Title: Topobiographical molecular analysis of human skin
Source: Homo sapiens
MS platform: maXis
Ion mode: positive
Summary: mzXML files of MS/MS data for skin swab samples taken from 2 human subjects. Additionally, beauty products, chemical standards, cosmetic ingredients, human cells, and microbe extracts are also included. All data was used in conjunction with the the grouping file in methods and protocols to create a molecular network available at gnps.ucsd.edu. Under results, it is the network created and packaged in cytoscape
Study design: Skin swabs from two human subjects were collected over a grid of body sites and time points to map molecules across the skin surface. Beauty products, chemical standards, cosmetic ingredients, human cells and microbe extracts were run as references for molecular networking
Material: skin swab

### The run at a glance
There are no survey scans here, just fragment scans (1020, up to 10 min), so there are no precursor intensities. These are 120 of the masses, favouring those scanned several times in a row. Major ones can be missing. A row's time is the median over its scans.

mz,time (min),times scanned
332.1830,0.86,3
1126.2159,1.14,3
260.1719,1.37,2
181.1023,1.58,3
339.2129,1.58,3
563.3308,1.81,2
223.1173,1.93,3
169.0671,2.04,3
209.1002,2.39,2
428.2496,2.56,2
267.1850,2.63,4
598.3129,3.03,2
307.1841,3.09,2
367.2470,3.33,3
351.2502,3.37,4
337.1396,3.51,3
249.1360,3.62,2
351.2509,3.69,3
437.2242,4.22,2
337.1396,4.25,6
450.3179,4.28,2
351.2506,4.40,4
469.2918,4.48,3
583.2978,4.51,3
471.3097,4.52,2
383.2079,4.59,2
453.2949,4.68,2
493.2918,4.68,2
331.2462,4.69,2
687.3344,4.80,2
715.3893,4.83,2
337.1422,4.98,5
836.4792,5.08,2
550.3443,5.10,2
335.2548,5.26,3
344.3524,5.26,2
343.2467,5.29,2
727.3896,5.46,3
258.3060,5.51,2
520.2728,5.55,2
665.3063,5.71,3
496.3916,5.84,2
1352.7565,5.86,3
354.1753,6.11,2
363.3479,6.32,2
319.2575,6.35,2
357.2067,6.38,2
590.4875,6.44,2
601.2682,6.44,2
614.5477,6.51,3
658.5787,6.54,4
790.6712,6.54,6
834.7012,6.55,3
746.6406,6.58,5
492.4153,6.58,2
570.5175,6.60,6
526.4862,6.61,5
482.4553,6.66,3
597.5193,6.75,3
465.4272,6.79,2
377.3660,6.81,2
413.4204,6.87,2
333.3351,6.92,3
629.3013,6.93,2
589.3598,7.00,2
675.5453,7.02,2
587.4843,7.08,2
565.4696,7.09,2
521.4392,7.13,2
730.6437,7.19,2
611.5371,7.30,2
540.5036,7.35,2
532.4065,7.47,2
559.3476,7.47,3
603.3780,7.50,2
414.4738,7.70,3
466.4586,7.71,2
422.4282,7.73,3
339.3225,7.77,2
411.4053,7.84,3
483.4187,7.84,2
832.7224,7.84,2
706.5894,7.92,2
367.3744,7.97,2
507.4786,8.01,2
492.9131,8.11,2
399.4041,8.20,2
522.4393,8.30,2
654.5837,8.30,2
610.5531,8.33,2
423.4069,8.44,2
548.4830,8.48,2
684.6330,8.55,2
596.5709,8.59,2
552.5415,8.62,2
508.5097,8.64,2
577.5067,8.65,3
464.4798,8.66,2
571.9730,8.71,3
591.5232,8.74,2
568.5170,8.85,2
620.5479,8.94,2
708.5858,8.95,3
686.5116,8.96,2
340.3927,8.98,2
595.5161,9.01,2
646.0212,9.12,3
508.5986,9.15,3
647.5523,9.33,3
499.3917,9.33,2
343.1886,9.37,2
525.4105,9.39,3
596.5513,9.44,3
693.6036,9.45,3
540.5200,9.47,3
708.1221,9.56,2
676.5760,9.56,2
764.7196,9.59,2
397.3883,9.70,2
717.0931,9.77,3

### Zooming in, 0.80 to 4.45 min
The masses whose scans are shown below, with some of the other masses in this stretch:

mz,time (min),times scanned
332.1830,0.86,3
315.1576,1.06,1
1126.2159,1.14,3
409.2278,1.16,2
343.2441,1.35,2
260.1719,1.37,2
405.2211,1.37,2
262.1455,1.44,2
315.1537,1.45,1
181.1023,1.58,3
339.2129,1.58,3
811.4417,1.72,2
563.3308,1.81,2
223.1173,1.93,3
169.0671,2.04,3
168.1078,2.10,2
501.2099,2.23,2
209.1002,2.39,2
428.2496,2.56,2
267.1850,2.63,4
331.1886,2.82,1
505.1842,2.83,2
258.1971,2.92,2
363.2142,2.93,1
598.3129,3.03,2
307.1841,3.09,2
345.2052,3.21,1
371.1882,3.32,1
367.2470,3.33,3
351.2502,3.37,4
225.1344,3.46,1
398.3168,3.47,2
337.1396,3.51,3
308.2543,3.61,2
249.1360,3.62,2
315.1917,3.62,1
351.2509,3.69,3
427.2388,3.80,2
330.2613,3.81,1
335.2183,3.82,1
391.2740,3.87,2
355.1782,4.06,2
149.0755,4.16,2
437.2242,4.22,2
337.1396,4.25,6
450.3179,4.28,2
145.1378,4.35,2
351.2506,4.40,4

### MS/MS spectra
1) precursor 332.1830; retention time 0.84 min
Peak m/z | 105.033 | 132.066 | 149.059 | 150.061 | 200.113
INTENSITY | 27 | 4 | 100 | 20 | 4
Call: Best ion formula, uncertain: C19H26NO4+. Estimated probability 0.58.
Peak assignments: 105.033 = C7H5O+ | 132.066 = C5H10NO3+ | 149.059 = C9H9O2+ loss of C10H17NO2

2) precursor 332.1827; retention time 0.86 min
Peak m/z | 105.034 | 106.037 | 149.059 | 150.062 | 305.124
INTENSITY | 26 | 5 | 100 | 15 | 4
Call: Best ion formula, uncertain: C19H26NO4+. A better scan would help confirm this. Estimated probability 0.70.
Peak assignments: 105.034 = C7H5O+ | 149.059 = C9H9O2+ loss of C10H17NO2

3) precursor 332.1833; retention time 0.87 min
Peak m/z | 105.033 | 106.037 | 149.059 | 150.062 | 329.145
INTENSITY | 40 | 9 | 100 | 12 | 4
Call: Best ion formula, uncertain: C19H26NO4+. A better scan would help confirm this. Estimated probability 0.71.
Peak assignments: 105.033 = C7H5O+ | 149.059 = C9H9O2+ loss of C10H17NO2

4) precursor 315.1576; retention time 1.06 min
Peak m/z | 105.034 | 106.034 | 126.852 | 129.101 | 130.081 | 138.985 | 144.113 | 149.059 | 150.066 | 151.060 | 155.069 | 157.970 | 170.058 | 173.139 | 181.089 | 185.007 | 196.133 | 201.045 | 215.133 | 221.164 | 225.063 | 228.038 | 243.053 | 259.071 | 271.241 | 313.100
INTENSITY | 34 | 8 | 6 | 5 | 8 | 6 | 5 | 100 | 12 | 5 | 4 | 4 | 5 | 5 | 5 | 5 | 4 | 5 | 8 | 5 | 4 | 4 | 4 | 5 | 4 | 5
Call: Best ion formula, uncertain: C19H23O4+. This ion alone may not settle the call. Estimated probability 0.56.
Peak assignments: 105.034 = C7H5O+ | 149.059 = C9H9O2+ loss of C10H14O2 | 155.069 = C8H11O3+ loss of C11H12O

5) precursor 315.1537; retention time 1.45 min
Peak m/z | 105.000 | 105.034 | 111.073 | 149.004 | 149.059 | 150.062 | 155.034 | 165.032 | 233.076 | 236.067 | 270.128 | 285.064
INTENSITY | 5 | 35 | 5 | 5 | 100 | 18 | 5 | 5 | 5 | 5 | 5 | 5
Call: Best ion formula, uncertain: C17H24NaO4+. Estimated probability 0.54.
Ranked candidates for C17H24O4 [M+Na]+: 2-octanoyloxyethyl benzoate, CCCCCCCC(=O)OCCOC(=O)c1ccccc1 0.19 | 2-(2-ethylhexanoyloxy)ethyl benzoate, CCCCC(CC)C(=O)OCCOC(=O)c1ccccc1 0.05 | not listed 0.76
Peak assignments: 105.034 = C7H5O+ | 149.059 = C9H9O2+ loss of C8H15NaO2 | 155.034 = C7H7O4+ loss of C10H17Na | 233.076 = C11H14NaO4+ loss of C6H10

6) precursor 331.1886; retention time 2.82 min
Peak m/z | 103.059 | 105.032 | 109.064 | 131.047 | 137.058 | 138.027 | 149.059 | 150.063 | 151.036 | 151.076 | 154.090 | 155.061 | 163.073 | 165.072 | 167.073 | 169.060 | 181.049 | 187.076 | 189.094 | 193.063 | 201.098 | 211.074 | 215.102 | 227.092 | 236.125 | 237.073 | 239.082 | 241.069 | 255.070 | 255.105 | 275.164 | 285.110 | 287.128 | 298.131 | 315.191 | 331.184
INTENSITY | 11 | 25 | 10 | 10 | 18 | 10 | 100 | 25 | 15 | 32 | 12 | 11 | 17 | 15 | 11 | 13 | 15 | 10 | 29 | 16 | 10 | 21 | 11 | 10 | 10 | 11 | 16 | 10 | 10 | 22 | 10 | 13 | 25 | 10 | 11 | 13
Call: Best ion formula, uncertain: C20H27O4+. A better scan would help confirm this.

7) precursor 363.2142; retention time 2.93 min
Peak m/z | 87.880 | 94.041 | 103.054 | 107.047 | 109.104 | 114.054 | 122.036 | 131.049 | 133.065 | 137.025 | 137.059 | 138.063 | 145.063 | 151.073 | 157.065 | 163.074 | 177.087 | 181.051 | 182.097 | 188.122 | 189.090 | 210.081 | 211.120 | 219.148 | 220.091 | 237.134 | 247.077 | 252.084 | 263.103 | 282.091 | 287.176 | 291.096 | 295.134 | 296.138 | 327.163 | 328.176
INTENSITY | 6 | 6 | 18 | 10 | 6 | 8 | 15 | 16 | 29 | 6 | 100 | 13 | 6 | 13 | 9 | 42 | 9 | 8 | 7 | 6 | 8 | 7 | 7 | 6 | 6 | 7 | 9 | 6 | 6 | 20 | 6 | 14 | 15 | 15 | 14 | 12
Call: Best ion formula, uncertain: C21H31O5+. A better scan would help confirm this. Estimated probability 0.69.
Peak assignments: 103.054 = C8H7+ | 107.047 = C7H7O+ | 131.049 = C9H7O+ | 133.065 = C9H9O+ | 137.059 = C8H9O2+ | 145.063 = C10H9O+ | 151.073 = C9H11O2+ | 157.065 = C11H9O+ | 163.074 = C10H11O2+ | 189.090 = C12H13O2+ loss of C9H18O3

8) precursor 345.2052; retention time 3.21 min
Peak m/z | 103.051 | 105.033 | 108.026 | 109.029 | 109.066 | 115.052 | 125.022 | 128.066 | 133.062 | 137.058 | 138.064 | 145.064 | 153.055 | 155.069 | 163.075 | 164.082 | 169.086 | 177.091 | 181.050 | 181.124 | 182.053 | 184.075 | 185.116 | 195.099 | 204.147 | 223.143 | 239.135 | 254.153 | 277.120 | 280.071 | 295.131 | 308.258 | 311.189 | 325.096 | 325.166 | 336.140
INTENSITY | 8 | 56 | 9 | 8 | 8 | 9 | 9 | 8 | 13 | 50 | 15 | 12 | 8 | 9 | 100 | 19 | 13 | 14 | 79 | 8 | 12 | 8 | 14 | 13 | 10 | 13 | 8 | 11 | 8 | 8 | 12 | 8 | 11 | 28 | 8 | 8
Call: Best ion formula, uncertain: C21H29O4+. A better scan would help confirm this. Estimated probability 0.72.
Peak assignments: 105.033 = C7H5O+ | 109.029 = C6H5O2+ | 125.022 = C6H5O3+ | 137.058 = C8H9O2+ | 145.064 = C10H9O+ | 153.055 = C8H9O3+ loss of C13H20O | 155.069 = C8H11O3+ loss of C13H18O | 163.075 = C10H11O2+ loss of C11H18O2 | 169.086 = C9H13O3+ loss of C12H16O | 177.091 = C11H13O2+ loss of C10H16O2 | 181.050 = C9H9O4+ loss of C12H20 | 185.116 = C10H17O3+ loss of C11H12O | 195.099 = C11H15O3+ loss of C10H14O

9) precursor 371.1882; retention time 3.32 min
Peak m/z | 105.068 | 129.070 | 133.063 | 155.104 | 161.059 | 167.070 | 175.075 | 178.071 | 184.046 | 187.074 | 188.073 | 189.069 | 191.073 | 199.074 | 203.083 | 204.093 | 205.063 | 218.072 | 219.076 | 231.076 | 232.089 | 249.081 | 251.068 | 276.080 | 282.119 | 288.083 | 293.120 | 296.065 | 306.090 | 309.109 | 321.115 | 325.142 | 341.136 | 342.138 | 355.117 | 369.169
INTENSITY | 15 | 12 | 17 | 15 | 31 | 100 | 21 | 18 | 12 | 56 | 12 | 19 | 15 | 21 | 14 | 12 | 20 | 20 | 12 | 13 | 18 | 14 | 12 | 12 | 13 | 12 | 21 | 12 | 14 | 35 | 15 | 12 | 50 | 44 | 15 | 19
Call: Best ion formula, uncertain: C22H27O5+. A better scan would help confirm this. Estimated probability 0.65.
Peak assignments: 105.068 = C8H9+ | 129.070 = C10H9+ | 133.063 = C9H9O+ | 161.059 = C10H9O2+ | 167.070 = C9H11O3+ | 175.075 = C11H11O2+ loss of C11H16O3 | 187.074 = C12H11O2+ loss of C10H16O3 | 189.069 = C15H9+ | 199.074 = C13H11O2+ loss of C9H16O3 | 203.083 = C16H11+ | 309.109 = C19H17O4+ | 325.142 = C20H21O4+ loss of C2H6O | 341.136 = C20H21O5+ loss of C2H6

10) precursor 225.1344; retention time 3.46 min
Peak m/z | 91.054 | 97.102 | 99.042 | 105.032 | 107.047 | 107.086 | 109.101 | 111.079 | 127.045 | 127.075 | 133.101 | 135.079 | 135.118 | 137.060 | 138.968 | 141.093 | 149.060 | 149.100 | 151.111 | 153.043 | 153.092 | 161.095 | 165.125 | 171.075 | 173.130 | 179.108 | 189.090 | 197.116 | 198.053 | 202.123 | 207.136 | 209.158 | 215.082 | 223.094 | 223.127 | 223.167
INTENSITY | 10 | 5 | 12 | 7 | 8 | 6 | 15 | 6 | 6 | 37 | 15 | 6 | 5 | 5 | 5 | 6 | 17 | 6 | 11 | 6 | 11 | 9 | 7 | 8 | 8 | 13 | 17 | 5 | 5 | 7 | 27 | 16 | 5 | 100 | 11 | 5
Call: Best ion formula, uncertain: C10H17N4O2+. The call may need more than this one scan.

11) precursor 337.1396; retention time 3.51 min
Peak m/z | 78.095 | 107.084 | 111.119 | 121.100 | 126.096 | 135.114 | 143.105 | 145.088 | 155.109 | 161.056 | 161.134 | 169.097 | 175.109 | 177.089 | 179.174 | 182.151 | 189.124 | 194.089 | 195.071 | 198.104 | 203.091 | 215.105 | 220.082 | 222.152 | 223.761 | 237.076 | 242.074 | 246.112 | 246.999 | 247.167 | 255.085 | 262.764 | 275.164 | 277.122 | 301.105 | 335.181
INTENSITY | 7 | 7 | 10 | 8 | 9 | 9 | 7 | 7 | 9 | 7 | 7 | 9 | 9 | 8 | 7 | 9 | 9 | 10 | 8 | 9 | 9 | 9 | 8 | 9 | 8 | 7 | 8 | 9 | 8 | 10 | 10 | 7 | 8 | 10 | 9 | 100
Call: Best ion formula, uncertain: C19H22NaO4+. This ion alone may not settle the call.

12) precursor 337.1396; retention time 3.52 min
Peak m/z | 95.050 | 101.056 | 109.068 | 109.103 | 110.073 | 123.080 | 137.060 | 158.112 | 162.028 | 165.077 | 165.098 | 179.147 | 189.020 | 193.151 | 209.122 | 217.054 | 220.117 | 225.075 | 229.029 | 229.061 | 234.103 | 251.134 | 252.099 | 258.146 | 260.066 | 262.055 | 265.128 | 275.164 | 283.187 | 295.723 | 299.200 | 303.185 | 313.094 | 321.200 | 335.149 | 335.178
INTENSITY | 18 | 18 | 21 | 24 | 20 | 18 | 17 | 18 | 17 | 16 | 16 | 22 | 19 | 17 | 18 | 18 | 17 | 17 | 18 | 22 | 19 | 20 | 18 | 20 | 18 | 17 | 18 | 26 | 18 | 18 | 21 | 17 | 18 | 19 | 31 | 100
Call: Best ion formula, uncertain: C19H22NaO4+. This ion alone may not settle the call.

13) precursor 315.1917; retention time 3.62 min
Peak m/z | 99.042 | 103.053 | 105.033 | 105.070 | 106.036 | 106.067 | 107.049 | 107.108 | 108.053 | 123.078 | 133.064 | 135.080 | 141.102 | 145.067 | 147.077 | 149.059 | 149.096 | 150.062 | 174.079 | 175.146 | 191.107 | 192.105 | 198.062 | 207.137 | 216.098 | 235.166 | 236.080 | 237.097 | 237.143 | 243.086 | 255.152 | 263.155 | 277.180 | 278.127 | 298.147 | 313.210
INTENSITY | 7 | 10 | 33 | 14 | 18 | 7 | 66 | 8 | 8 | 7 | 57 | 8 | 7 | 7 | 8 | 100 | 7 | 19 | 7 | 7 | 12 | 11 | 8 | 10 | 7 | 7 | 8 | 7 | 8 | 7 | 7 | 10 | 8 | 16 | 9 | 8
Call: Best ion formula, uncertain: C20H27O3+. A better scan would help confirm this. Estimated probability 0.76.
Ranked candidates for C20H26O3 [M+H]+: Estradiol acetate, CC(=O)Oc1ccc2c(c1)CCC1C2CCC2(C)C(O)CCC12 0.17 | not listed 0.83
Peak assignments: 99.042 = C5H7O2+ | 103.053 = C8H7+ | 105.033 = C7H5O+ | 105.070 = C8H9+ | 107.049 = C7H7O+ | 123.078 = C8H11O+ loss of C12H16O2 | 133.064 = C9H9O+ loss of C11H18O2 | 135.080 = C9H11O+ loss of C11H16O2 | 149.059 = C9H9O2+ loss of C11H18O | 149.096 = C10H13O+ loss of C10H14O2 | 175.146 = C13H19+ loss of C7H8O3 | 191.107 = C12H15O2+ loss of C8H12O | 207.137 = C13H19O2+ loss of C7H8O | 235.166 = C15H23O2+ loss of C5H4O | 277.180 = C17H25O3+ loss of C3H2

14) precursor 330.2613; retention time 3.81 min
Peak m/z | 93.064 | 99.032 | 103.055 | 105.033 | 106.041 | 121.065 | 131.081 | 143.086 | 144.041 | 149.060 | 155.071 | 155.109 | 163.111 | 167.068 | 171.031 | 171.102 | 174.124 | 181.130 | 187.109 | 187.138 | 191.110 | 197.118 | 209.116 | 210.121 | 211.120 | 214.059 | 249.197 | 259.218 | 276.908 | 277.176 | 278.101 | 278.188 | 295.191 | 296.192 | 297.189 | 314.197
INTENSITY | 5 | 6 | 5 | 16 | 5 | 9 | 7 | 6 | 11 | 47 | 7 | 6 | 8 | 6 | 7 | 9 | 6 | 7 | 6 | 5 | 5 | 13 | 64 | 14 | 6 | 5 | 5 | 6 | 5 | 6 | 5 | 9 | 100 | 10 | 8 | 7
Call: Best ion formula, uncertain: C18H36NO4+. A better scan would help confirm this. Some main peaks are unassigned, so the spectrum may be mixed.

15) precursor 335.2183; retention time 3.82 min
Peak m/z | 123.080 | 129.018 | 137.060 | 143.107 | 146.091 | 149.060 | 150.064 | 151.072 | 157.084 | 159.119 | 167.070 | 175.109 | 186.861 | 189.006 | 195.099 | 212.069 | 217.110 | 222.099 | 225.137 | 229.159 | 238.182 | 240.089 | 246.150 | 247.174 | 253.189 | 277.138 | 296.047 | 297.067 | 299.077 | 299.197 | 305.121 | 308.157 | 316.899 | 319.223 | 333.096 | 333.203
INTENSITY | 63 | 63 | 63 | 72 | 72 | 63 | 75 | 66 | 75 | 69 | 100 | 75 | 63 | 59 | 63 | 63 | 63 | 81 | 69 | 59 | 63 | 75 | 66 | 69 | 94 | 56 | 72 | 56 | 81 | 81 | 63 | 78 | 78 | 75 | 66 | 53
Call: Best ion formula, uncertain: C20H31O4+. A better scan would help confirm this.

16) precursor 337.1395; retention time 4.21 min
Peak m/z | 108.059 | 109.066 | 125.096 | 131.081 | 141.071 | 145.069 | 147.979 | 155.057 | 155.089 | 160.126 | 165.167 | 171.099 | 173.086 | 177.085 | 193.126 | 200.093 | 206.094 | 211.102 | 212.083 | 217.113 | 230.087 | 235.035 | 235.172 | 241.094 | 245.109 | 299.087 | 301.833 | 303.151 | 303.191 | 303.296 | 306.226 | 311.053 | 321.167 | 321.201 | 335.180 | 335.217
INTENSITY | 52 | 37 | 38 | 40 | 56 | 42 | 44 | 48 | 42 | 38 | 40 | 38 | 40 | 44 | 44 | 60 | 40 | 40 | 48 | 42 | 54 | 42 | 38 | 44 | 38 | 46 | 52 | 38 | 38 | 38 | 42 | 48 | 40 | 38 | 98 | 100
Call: Best ion formula, uncertain: C19H22NaO4+. This ion alone may not settle the call.

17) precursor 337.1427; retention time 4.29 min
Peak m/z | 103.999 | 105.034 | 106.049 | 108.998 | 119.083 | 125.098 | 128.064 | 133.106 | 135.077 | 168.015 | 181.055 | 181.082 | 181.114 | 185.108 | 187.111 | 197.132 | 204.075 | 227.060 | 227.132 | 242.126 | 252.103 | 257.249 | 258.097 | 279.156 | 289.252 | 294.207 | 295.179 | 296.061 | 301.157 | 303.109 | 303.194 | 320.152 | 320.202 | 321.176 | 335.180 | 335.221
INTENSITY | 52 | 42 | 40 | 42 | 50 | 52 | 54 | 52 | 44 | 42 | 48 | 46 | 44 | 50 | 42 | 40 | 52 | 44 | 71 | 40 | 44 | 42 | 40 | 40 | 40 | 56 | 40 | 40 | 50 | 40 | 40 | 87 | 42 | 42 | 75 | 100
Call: Best ion formula, uncertain: C19H22NaO4+. This ion alone may not settle the call.

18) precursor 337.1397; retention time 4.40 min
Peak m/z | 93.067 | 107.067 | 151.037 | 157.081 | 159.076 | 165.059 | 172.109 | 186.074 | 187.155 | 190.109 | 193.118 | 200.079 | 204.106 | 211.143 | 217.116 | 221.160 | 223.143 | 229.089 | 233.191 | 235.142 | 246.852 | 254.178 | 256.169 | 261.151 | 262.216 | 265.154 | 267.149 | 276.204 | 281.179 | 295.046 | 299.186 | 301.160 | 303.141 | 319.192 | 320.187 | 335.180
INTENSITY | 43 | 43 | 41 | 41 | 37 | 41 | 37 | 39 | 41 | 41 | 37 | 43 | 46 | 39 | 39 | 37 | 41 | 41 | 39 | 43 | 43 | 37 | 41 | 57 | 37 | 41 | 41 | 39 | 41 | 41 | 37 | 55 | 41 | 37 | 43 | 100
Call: Best ion formula, uncertain: C19H22NaO4+. This ion alone may not settle the call.

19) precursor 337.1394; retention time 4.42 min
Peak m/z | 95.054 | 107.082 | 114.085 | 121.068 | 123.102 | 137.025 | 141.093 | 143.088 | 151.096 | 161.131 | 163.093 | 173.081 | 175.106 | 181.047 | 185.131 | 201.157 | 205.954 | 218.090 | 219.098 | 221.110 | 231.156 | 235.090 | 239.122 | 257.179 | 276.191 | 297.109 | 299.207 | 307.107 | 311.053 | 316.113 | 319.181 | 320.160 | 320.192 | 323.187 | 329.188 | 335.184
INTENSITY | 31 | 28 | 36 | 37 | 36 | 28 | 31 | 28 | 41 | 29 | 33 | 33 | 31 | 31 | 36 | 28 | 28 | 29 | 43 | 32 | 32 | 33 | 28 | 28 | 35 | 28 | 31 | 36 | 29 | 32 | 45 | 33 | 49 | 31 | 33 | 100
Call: Best ion formula, uncertain: C19H22NaO4+. This ion alone may not settle the call.

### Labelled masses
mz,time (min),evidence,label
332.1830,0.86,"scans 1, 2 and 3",tentatively C19H26NO4+
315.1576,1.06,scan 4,tentatively C19H23O4+
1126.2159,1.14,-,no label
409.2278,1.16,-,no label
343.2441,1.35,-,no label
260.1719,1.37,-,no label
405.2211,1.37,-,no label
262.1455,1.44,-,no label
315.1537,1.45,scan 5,tentatively C17H24NaO4+
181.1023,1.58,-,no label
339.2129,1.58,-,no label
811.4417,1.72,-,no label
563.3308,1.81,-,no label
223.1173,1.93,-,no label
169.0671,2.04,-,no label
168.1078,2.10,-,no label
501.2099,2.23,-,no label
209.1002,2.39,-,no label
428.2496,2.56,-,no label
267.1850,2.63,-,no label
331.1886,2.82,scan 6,tentatively C20H27O4+
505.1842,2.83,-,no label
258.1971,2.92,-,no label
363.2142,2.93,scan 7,tentatively C21H31O5+
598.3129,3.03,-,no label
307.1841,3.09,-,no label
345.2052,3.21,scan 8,tentatively C21H29O4+
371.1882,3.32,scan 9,tentatively C22H27O5+
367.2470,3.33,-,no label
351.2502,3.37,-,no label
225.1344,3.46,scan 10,tentatively C10H17N4O2+
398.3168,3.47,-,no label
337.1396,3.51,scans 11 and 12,tentatively C19H22NaO4+
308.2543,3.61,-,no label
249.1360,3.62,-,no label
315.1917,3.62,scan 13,tentatively C20H27O3+
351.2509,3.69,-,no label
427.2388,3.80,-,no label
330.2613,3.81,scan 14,tentatively C18H36NO4+ (the spectrum may be mixed)
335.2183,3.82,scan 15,tentatively C20H31O4+
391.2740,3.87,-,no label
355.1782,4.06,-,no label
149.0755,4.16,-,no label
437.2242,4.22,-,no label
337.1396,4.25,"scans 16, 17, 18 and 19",tentatively C19H22NaO4+
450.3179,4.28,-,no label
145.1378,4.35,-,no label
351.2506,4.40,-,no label